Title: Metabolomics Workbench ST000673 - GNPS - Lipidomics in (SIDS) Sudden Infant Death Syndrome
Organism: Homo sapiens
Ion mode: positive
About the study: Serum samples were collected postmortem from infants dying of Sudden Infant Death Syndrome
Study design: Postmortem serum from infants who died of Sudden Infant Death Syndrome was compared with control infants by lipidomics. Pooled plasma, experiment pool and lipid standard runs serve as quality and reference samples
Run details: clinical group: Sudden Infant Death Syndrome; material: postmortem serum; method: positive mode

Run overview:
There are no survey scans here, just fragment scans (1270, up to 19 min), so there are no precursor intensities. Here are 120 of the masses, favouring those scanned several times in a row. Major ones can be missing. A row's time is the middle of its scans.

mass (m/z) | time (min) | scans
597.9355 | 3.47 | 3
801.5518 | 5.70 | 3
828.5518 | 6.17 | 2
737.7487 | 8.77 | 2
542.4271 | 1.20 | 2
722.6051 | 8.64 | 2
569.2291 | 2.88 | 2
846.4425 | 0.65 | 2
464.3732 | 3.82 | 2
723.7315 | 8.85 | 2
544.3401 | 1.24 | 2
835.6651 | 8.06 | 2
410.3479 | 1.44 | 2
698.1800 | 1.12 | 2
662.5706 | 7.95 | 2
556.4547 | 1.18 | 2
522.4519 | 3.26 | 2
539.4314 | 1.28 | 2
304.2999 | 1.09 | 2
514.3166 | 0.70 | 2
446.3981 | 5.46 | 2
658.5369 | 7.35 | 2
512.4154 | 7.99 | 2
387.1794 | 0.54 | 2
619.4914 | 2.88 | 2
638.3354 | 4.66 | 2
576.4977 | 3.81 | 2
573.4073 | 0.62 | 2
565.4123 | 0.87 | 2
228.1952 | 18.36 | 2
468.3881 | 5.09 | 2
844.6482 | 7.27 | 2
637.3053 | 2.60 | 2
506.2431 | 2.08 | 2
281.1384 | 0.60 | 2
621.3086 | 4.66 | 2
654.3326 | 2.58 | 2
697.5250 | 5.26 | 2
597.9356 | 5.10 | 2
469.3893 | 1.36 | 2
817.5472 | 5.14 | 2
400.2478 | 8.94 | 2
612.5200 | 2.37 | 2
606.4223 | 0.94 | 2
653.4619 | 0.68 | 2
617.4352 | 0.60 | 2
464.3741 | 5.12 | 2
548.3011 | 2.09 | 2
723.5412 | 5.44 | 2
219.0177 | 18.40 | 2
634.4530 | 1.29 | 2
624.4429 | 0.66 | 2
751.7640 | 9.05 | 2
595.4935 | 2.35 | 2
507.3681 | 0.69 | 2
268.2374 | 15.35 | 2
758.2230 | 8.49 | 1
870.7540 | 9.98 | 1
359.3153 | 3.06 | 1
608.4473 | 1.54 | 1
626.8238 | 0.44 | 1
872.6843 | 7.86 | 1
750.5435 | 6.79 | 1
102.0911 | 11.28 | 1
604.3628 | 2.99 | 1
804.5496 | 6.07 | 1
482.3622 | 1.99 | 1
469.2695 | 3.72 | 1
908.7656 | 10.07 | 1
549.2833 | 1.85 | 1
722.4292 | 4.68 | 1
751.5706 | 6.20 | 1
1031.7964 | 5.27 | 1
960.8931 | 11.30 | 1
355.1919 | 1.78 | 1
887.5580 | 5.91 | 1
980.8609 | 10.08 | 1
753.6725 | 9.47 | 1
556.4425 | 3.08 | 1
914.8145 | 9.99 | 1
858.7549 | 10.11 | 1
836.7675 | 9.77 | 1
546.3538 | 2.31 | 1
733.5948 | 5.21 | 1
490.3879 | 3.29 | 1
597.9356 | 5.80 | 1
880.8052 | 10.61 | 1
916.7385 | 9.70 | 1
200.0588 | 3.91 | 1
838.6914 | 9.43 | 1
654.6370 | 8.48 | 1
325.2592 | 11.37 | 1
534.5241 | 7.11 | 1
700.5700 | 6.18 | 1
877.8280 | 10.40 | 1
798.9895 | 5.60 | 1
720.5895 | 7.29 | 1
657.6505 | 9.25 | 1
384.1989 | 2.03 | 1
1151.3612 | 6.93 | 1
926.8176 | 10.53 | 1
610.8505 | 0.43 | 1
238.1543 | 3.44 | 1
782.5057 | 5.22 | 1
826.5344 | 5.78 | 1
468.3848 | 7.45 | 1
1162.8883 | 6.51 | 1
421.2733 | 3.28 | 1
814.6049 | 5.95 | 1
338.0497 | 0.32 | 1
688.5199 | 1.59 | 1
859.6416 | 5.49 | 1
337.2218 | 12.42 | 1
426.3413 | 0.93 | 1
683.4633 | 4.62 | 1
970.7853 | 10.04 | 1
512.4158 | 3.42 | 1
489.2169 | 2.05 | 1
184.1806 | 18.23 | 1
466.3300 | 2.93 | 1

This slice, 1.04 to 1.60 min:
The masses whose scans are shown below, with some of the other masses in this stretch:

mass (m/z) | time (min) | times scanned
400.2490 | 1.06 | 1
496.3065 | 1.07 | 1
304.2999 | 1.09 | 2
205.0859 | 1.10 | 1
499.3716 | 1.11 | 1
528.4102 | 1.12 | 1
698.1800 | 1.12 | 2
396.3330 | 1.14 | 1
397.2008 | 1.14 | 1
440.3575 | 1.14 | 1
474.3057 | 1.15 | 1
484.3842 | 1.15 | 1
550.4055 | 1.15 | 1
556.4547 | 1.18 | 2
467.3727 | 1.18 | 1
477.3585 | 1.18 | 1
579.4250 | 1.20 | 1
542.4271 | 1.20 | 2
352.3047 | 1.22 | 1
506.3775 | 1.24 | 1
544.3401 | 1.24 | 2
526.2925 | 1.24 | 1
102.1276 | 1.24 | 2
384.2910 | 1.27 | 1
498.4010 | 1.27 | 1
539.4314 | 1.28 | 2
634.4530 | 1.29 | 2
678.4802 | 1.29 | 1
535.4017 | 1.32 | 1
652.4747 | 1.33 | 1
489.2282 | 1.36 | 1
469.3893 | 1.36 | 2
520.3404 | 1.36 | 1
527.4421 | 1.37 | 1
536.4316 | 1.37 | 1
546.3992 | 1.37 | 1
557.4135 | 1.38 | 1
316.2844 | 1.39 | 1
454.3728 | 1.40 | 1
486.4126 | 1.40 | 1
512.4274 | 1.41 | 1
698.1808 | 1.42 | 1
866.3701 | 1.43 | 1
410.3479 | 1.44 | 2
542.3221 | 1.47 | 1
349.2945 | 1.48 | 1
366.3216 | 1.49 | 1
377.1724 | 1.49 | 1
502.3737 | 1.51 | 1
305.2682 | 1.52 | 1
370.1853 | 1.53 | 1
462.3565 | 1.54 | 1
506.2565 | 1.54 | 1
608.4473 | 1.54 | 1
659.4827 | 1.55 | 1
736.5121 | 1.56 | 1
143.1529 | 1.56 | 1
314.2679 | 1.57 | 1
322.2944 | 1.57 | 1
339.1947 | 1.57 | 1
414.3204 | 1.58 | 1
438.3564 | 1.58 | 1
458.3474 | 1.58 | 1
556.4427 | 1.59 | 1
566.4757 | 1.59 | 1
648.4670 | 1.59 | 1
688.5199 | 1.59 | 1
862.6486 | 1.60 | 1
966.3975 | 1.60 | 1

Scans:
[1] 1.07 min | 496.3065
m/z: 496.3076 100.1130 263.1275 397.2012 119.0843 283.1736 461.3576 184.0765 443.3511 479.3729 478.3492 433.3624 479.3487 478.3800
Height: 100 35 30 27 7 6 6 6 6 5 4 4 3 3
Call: Small ions: 100.1130 C6H14N+. Candidate ion formulas, none certain: C30H42NO5+, score 0.32. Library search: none.

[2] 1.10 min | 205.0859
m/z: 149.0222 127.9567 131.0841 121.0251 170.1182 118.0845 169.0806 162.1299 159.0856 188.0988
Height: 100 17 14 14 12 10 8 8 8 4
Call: Ion formula C12H13O3+; adduct and structure open. A better scan would help confirm this.

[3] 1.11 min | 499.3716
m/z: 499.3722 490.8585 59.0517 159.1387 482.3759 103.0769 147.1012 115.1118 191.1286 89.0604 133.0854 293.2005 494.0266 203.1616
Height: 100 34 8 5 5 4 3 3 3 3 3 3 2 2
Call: Small ions: 159.1387 C9H19O2+, 89.0604 C4H9O2+. No confident formula. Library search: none.

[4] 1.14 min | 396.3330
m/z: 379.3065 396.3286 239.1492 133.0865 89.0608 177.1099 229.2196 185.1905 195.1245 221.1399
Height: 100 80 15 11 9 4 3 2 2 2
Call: Precursor loses NH3 to 379.3065. Small ions: 133.0865 C6H13O3+, 89.0608 C4H9O2+. No confident formula. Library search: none.

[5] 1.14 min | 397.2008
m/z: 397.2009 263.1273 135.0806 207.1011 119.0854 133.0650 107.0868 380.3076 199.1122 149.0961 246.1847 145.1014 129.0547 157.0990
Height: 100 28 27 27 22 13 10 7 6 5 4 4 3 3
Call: Tentative composition C24H29O5+.
Peak formulas, by exact mass: m/z 119.0854 C9H11+; m/z 129.0547 C6H9O3+; m/z 133.0650 C9H9O+; m/z 135.0806 C9H11O+; m/z 145.1014 C11H13+; m/z 149.0961 C10H13O+; m/z 199.1122 C14H15O+; m/z 207.1011 C12H15O3+; m/z 263.1273 C15H19O4+; m/z 397.2009 C24H29O5+ (precursor)
Structure candidates for C24H30O6 [M+H-H2O]+, most likely first: Dimethyldibenzylidene sorbitol, Cc1ccc(C2OC3COC(c4ccc(C)c(C)c4)OC3C(C(O)CO)O2)cc1C: 10%; Cc1cc(C)cc(C2OC3COC(c4cc(C)cc(C)c4)OC3C(C(O)CO)O2)c1: 3%; not listed: 87%

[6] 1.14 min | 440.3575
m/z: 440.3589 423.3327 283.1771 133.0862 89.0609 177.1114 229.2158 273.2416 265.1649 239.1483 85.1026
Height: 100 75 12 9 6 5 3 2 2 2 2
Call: [M+NH4]+ of C22H46O7; a weak lead is CCCCCCCCCCOCCOCCOCCOCCOCCOCCO or something close to it. Class: Organooxygen compounds.
Peak formulas, by exact mass: m/z 133.0862 C6H13O3+; m/z 177.1114 C8H17O4+; m/z 229.2158 C14H29O2+; m/z 283.1771 C12H27O7+; m/z 423.3327 C22H47O7+; m/z 440.3589 C22H50NO7+ (precursor)

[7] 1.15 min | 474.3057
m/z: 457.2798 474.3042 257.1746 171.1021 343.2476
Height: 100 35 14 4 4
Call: Formula only (level 4): C24H40O8, [M+NH4]+.
Peak formulas, by exact mass: m/z 171.1021 C9H15O3+; m/z 257.1746 C14H25O4+; m/z 457.2798 C24H41O8+; m/z 474.3042 C24H44NO8+ (precursor)

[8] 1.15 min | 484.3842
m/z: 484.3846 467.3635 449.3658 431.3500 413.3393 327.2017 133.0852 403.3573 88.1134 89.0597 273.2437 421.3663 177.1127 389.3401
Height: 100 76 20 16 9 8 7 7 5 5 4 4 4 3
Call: Tentative composition C24H54NO8+. This spectrum alone may not be enough to confirm it.

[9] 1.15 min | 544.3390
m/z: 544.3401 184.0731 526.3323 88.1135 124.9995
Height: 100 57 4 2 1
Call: Tentatively the lipid LPC 20:4 (C28H50NO7P, [M+H]+).
Peak formulas, by exact mass: m/z 184.0731 C5H15NO4P+; m/z 526.3323 C28H49NO6P+; m/z 544.3401 C28H51NO7P+ (precursor)

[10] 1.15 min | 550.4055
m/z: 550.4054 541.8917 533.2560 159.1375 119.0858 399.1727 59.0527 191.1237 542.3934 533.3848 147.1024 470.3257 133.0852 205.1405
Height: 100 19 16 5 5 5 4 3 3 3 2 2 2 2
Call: Small ions: 147.1024 C7H15O3+, 119.0858 C9H11+. No confident formula. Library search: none.

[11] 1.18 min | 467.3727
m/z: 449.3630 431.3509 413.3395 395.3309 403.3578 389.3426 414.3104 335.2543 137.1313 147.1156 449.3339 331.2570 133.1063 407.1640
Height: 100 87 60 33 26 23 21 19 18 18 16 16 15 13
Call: Tentative composition C28H51O5+.
Peak formulas, by exact mass: m/z 389.3426 C26H45O2+; m/z 395.3309 C28H43O+; m/z 403.3578 C27H47O2+; m/z 431.3509 C28H47O3+; m/z 449.3630 C28H49O4+

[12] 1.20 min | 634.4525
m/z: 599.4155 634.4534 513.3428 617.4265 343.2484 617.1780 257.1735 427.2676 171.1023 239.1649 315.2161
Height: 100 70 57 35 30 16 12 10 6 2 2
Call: Likely formula C33H60O10 ([M+NH4]+, ion C33H64NO10+).
Peak formulas, by exact mass: m/z 171.1023 C9H15O3+; m/z 343.2484 C19H35O5+; m/z 599.4155 C33H59O9+; m/z 617.4265 C33H61O10+; m/z 634.4534 C33H64NO10+ (precursor)
Structure candidates for C33H60O10 [M+NH4]+, most likely first: CC(C)(CO)COC(=O)CCCCCCCC(=O)OCC(C)(C)COC(=O)CCCCCCCC(=O)OCC(C)(C)CO (in silico): 17%; not listed: 83%

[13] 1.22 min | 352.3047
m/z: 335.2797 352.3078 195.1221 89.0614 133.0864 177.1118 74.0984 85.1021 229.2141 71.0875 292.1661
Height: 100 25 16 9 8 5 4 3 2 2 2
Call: Likely formula C18H38O5 ([M+NH4]+, ion C18H42NO5+). Class: Organooxygen compounds.
Peak formulas, by exact mass: m/z 195.1221 C8H19O5+; m/z 335.2797 C18H39O5+; m/z 352.3078 C18H42NO5+ (precursor)
Structure candidates for C18H38O5 [M+NH4]+, most likely first: 2-[2-[2-(2-decoxyethoxy)ethoxy]ethoxy]ethanol, CCCCCCCCCCOCCOCCOCCOCCO: 49%; 2-[2-[2-[2-(8-methylnonoxy)ethoxy]ethoxy]ethoxy]ethanol, CC(C)CCCCCCCOCCOCCOCCOCCO: 4%; not listed: 47%

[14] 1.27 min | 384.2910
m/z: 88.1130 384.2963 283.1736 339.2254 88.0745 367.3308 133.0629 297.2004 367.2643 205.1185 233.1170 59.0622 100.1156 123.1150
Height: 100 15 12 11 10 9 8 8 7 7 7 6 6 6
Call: Small ions: 88.1130 C5H14N+. Candidate ion formulas, none certain: C25H38NO2+, score 0.20. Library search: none.

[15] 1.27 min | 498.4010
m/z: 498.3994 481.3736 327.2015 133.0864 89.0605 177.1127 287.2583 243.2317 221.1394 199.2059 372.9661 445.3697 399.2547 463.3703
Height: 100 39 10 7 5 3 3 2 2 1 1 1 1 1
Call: Likely formula C25H52O8 ([M+NH4]+, ion C25H56NO8+).
Peak formulas, by exact mass: m/z 89.0605 C4H9O2+; m/z 133.0864 C6H13O3+; m/z 177.1127 C8H17O4+; m/z 243.2317 C15H31O2+; m/z 327.2015 C14H31O8+; m/z 481.3736 C25H53O8+; m/z 498.3994 C25H56NO8+ (precursor)
Structure candidates for C25H52O8 [M+NH4]+, most likely first: CCCCCCCCCCCOCCOCCOCCOCCOCCOCCOCCO: 50%; not listed: 50%

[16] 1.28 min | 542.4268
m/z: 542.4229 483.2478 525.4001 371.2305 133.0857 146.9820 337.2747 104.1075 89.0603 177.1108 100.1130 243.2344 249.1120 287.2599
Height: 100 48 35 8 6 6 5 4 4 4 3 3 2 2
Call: Precursor loses NH3 to 525.4001. Small ions: 104.1075 C5H14NO+, 100.1130 C6H14N+, 89.0603 C4H9O2+. No confident formula. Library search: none.

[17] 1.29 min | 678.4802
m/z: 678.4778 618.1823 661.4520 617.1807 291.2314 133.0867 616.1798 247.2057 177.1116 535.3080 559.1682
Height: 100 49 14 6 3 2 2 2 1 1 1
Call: Tentative composition C35H68NO11+.

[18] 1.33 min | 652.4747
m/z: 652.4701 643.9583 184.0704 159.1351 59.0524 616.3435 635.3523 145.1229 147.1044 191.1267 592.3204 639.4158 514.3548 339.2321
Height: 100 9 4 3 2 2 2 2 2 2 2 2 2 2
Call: Small ions: 145.1229 C8H17O2+. No confident formula. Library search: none.

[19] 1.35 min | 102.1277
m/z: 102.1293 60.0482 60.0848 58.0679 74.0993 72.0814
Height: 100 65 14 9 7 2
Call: Tentative composition C6H16N+.

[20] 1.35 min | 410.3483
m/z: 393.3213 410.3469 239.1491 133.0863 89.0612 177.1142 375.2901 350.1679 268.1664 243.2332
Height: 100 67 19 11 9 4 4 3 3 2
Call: [M+NH4]+ of C21H44O6; a weak lead is 2-[2-[2-[2-(2-undecoxyethoxy)ethoxy]ethoxy]ethoxy]ethanol, CCCCCCCCCCCOCCOCCOCCOCCOCCO or something close to it. Class: Organooxygen compounds.
Peak formulas, by exact mass: m/z 239.1491 C10H23O6+; m/z 393.3213 C21H45O6+; m/z 410.3469 C21H48NO6+ (precursor)

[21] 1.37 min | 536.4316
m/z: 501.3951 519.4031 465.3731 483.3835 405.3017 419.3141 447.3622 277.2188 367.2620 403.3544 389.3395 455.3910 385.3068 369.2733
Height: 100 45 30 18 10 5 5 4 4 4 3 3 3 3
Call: Likely formula C32H54O5 ([M+NH4]+, ion C32H58NO5+).
Peak formulas, by exact mass: m/z 405.3017 C25H41O4+; m/z 419.3141 C26H43O4+; m/z 447.3622 C32H47O+; m/z 465.3731 C32H49O2+; m/z 483.3835 C32H51O3+; m/z 501.3951 C32H53O4+; m/z 519.4031 C32H55O5+

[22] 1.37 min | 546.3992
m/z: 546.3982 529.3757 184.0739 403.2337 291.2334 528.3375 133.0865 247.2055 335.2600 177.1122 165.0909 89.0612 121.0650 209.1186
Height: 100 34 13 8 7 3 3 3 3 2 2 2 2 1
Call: Precursor loses NH3 to 529.3757. Small ions: 133.0865 C6H13O3+. No confident formula. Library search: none.

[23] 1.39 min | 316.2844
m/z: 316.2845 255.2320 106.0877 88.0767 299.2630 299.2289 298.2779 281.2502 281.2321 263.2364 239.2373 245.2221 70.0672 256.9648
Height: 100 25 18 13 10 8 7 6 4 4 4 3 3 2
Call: Ion formula C18H38NO3+; adduct and structure open. A better scan would help confirm this.

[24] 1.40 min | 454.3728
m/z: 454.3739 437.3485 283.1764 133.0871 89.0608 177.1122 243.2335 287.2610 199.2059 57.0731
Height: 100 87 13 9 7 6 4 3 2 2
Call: Likely formula C23H48O7 ([M+NH4]+, ion C23H52NO7+). Class: Organooxygen compounds.
Peak formulas, by exact mass: m/z 89.0608 C4H9O2+; m/z 133.0871 C6H13O3+; m/z 177.1122 C8H17O4+; m/z 243.2335 C15H31O2+; m/z 283.1764 C12H27O7+; m/z 437.3485 C23H49O7+; m/z 454.3739 C23H52NO7+ (precursor)
Structure candidates for C23H48O7 [M+NH4]+, most likely first: CCCCCCCCCCCOCCOCCOCCOCCOCCOCCO: 39%; CCCCCCCCCC(C)OCCOCCOCCOCCOCCOCCO (in silico): 3%; not listed: 58%

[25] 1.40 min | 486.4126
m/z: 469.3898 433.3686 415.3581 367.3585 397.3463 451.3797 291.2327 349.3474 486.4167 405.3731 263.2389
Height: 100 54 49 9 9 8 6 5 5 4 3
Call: Candidate ion formulas, none certain: C28H56NO5+, score 0.76. If right, neutral C28H52O5, [M+NH4]+. Under C28H56NO5+: fragments: 469.3898 C28H53O5+, 451.3797 C28H51O4+, 433.3686 C28H49O3+, 415.3581 C28H47O2+, 397.3463 C28H45O+, 367.3585 C24H47O2+, 349.3474 C24H45O+. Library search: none.

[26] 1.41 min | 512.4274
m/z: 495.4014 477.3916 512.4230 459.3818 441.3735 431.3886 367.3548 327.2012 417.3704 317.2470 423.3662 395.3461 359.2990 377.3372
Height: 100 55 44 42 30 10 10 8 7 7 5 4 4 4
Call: Precursor loses NH3 to 495.4014, H2O + NH3 to 477.3916. No confident formula. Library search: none.

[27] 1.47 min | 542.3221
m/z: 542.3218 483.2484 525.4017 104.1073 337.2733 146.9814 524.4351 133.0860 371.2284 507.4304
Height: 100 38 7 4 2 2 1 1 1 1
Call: Likely formula C26H50NO7P ([M+Na]+, ion C26H50NNaO7P+).
Peak formulas, by exact mass: m/z 104.1073 C5H14NO+; m/z 146.9814 C2H5NaO4P+; m/z 483.2484 C23H41NaO7P+; m/z 542.3218 C26H50NNaO7P+ (precursor)

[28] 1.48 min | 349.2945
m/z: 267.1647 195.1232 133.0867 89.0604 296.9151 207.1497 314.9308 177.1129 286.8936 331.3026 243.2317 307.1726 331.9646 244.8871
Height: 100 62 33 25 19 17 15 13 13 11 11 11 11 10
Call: Ion formula C19H41O5+; adduct and structure open. Another ion of the same compound would help confirm this.

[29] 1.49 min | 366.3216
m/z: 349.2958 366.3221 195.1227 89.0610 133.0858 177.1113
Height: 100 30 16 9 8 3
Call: [M+NH4]+ of C19H40O5; a weak lead is 2-[2-[2-(2-undecoxyethoxy)ethoxy]ethoxy]ethanol, CCCCCCCCCCCOCCOCCOCCOCCO or something close to it.
Peak formulas, by exact mass: m/z 195.1227 C8H19O5+; m/z 349.2958 C19H41O5+; m/z 366.3221 C19H44NO5+ (precursor)

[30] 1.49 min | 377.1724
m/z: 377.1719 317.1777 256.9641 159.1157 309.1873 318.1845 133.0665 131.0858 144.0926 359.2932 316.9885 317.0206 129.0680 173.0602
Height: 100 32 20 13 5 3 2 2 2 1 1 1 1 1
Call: Tentative composition C22H26NaO4+. Another ion of the same compound would help confirm this.

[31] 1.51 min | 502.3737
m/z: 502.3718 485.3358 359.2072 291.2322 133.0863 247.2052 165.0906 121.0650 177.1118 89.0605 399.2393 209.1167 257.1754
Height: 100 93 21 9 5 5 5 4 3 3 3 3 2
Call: Tentative composition C27H52NO7+. A better scan would help confirm this.

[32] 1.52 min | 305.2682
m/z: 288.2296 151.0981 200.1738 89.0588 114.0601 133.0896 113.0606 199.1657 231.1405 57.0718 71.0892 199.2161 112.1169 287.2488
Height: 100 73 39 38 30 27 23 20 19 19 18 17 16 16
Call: Ion formula C17H37O4+; adduct and structure open. Another ion of the same compound would help confirm this.

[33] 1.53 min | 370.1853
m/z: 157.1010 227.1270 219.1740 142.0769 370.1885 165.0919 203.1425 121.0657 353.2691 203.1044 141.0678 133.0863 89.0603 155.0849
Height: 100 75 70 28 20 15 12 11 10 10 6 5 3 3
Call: Ion formula C22H28NO2S+; adduct and structure open.
Peak formulas, by exact mass: m/z 121.0657 C8H9O+; m/z 157.1010 C12H13+; m/z 165.0919 C10H13O2+; m/z 203.1425 C14H19O+; m/z 219.1740 C15H23O+; m/z 370.1885 C22H28NO2S+ (precursor)

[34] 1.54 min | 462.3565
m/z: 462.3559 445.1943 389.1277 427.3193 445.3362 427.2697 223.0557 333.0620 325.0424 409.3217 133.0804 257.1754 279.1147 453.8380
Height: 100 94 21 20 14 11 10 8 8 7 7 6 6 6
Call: Tentative composition C28H48NO4+.

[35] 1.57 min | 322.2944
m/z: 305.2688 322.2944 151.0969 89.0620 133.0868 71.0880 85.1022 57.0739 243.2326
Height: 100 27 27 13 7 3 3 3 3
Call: [M+NH4]+ of C17H36O4; a weak lead is 2-[2-(2-undecoxyethoxy)ethoxy]ethanol, CCCCCCCCCCCOCCOCCOCCO or something close to it.
Peak formulas, by exact mass: m/z 151.0969 C6H15O4+; m/z 305.2688 C17H37O4+; m/z 322.2944 C17H40NO4+ (precursor)

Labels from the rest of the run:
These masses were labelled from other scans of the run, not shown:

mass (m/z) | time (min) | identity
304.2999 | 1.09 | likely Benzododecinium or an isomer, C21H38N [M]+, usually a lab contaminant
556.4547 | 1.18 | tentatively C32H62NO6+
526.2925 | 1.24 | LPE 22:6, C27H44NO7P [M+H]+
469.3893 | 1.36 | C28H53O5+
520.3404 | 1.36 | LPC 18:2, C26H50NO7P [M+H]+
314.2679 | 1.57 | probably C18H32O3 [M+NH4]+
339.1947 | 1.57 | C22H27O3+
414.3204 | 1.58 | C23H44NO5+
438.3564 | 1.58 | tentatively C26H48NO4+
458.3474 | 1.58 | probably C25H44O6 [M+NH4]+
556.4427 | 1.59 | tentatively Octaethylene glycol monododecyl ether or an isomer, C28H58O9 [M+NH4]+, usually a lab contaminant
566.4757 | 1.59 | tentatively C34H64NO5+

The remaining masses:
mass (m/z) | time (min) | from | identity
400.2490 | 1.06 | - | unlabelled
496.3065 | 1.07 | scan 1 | unlabelled
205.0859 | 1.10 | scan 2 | probably C12H13O3+
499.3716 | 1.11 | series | probably a PEG-type polymer or detergent, in a series 44.026 Da apart in neutral mass
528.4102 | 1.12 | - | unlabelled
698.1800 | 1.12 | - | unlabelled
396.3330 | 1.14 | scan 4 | unlabelled
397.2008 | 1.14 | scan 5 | tentatively C24H29O5+
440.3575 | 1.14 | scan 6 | tentatively CCCCCCCCCCOCCOCCOCCOCCOCCOCCO or an isomer, C22H46O7 [M+NH4]+, usually a lab contaminant
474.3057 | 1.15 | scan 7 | probably C24H40O8 [M+NH4]+
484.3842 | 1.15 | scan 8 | tentatively C24H54NO8+
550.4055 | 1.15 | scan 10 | unlabelled
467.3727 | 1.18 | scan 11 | tentatively C28H51O5+
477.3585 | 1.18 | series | probably a PEG-type polymer or detergent, in a series 44.026 Da apart in neutral mass
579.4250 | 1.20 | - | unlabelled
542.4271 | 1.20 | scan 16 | unlabelled
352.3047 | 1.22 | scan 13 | probably C18H38O5 [M+NH4]+
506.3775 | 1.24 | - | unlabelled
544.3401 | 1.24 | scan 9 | tentatively LPC 20:4, C28H50NO7P [M+H]+
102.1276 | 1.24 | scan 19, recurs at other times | tentatively C6H16N+ (perhaps background, or a peak's tail)
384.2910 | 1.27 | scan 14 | unlabelled
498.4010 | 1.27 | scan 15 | probably C25H52O8 [M+NH4]+
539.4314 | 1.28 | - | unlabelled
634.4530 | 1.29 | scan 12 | probably C33H60O10 [M+NH4]+
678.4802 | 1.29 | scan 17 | tentatively C35H68NO11+
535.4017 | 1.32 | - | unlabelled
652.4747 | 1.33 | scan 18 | unlabelled
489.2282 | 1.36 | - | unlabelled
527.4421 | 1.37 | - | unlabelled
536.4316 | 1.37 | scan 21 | probably C32H54O5 [M+NH4]+
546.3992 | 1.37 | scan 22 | unlabelled
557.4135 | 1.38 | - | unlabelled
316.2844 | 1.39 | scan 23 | probably C18H38NO3+
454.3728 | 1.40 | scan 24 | probably C23H48O7 [M+NH4]+
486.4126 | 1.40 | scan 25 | unlabelled
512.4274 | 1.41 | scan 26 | unlabelled
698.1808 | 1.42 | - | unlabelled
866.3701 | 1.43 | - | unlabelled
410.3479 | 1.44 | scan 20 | tentatively 2-[2-[2-[2-(2-undecoxyethoxy)ethoxy]ethoxy]ethoxy]ethanol or an isomer, C21H44O6 [M+NH4]+, usually a lab contaminant
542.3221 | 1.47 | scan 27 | probably C26H50NO7P [M+Na]+
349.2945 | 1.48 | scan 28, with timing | probably [M+H]+ of the molecule that gives 366.3216 (C19H40O5), usually a lab contaminant
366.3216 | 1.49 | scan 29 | tentatively 2-[2-[2-(2-undecoxyethoxy)ethoxy]ethoxy]ethanol or an isomer, C19H40O5 [M+NH4]+, usually a lab contaminant
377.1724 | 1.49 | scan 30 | tentatively C22H26NaO4+
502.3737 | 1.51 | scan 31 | tentatively C27H52NO7+
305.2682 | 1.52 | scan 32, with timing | probably [M+H]+ of the molecule that gives 322.2944 (tentatively 2-[2-(2-undecoxyethoxy)ethoxy]ethanol or an isomer), usually a lab contaminant
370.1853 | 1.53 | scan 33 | C22H28NO2S+
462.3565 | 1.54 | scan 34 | tentatively C28H48NO4+
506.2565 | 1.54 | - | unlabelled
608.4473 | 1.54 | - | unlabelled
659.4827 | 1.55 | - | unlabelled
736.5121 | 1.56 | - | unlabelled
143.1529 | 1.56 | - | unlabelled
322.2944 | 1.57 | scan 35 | tentatively 2-[2-(2-undecoxyethoxy)ethoxy]ethanol or an isomer, C17H36O4 [M+NH4]+, usually a lab contaminant
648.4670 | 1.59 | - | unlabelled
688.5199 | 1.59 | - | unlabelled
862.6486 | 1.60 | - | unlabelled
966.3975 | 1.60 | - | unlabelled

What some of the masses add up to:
- At 1.49 min, 2 masses probably come from one molecule, tentatively 2-[2-[2-(2-undecoxyethoxy)ethoxy]ethoxy]ethanol or an isomer (C19H40O5), usually a lab contaminant: 366.3216 [M+NH4]+ and 349.2945 [M+H]+.
- At 1.57 min, 2 masses probably come from one molecule, tentatively 2-[2-(2-undecoxyethoxy)ethoxy]ethanol or an isomer (C17H36O4), usually a lab contaminant: 322.2944 [M+NH4]+ and 305.2682 [M+H]+.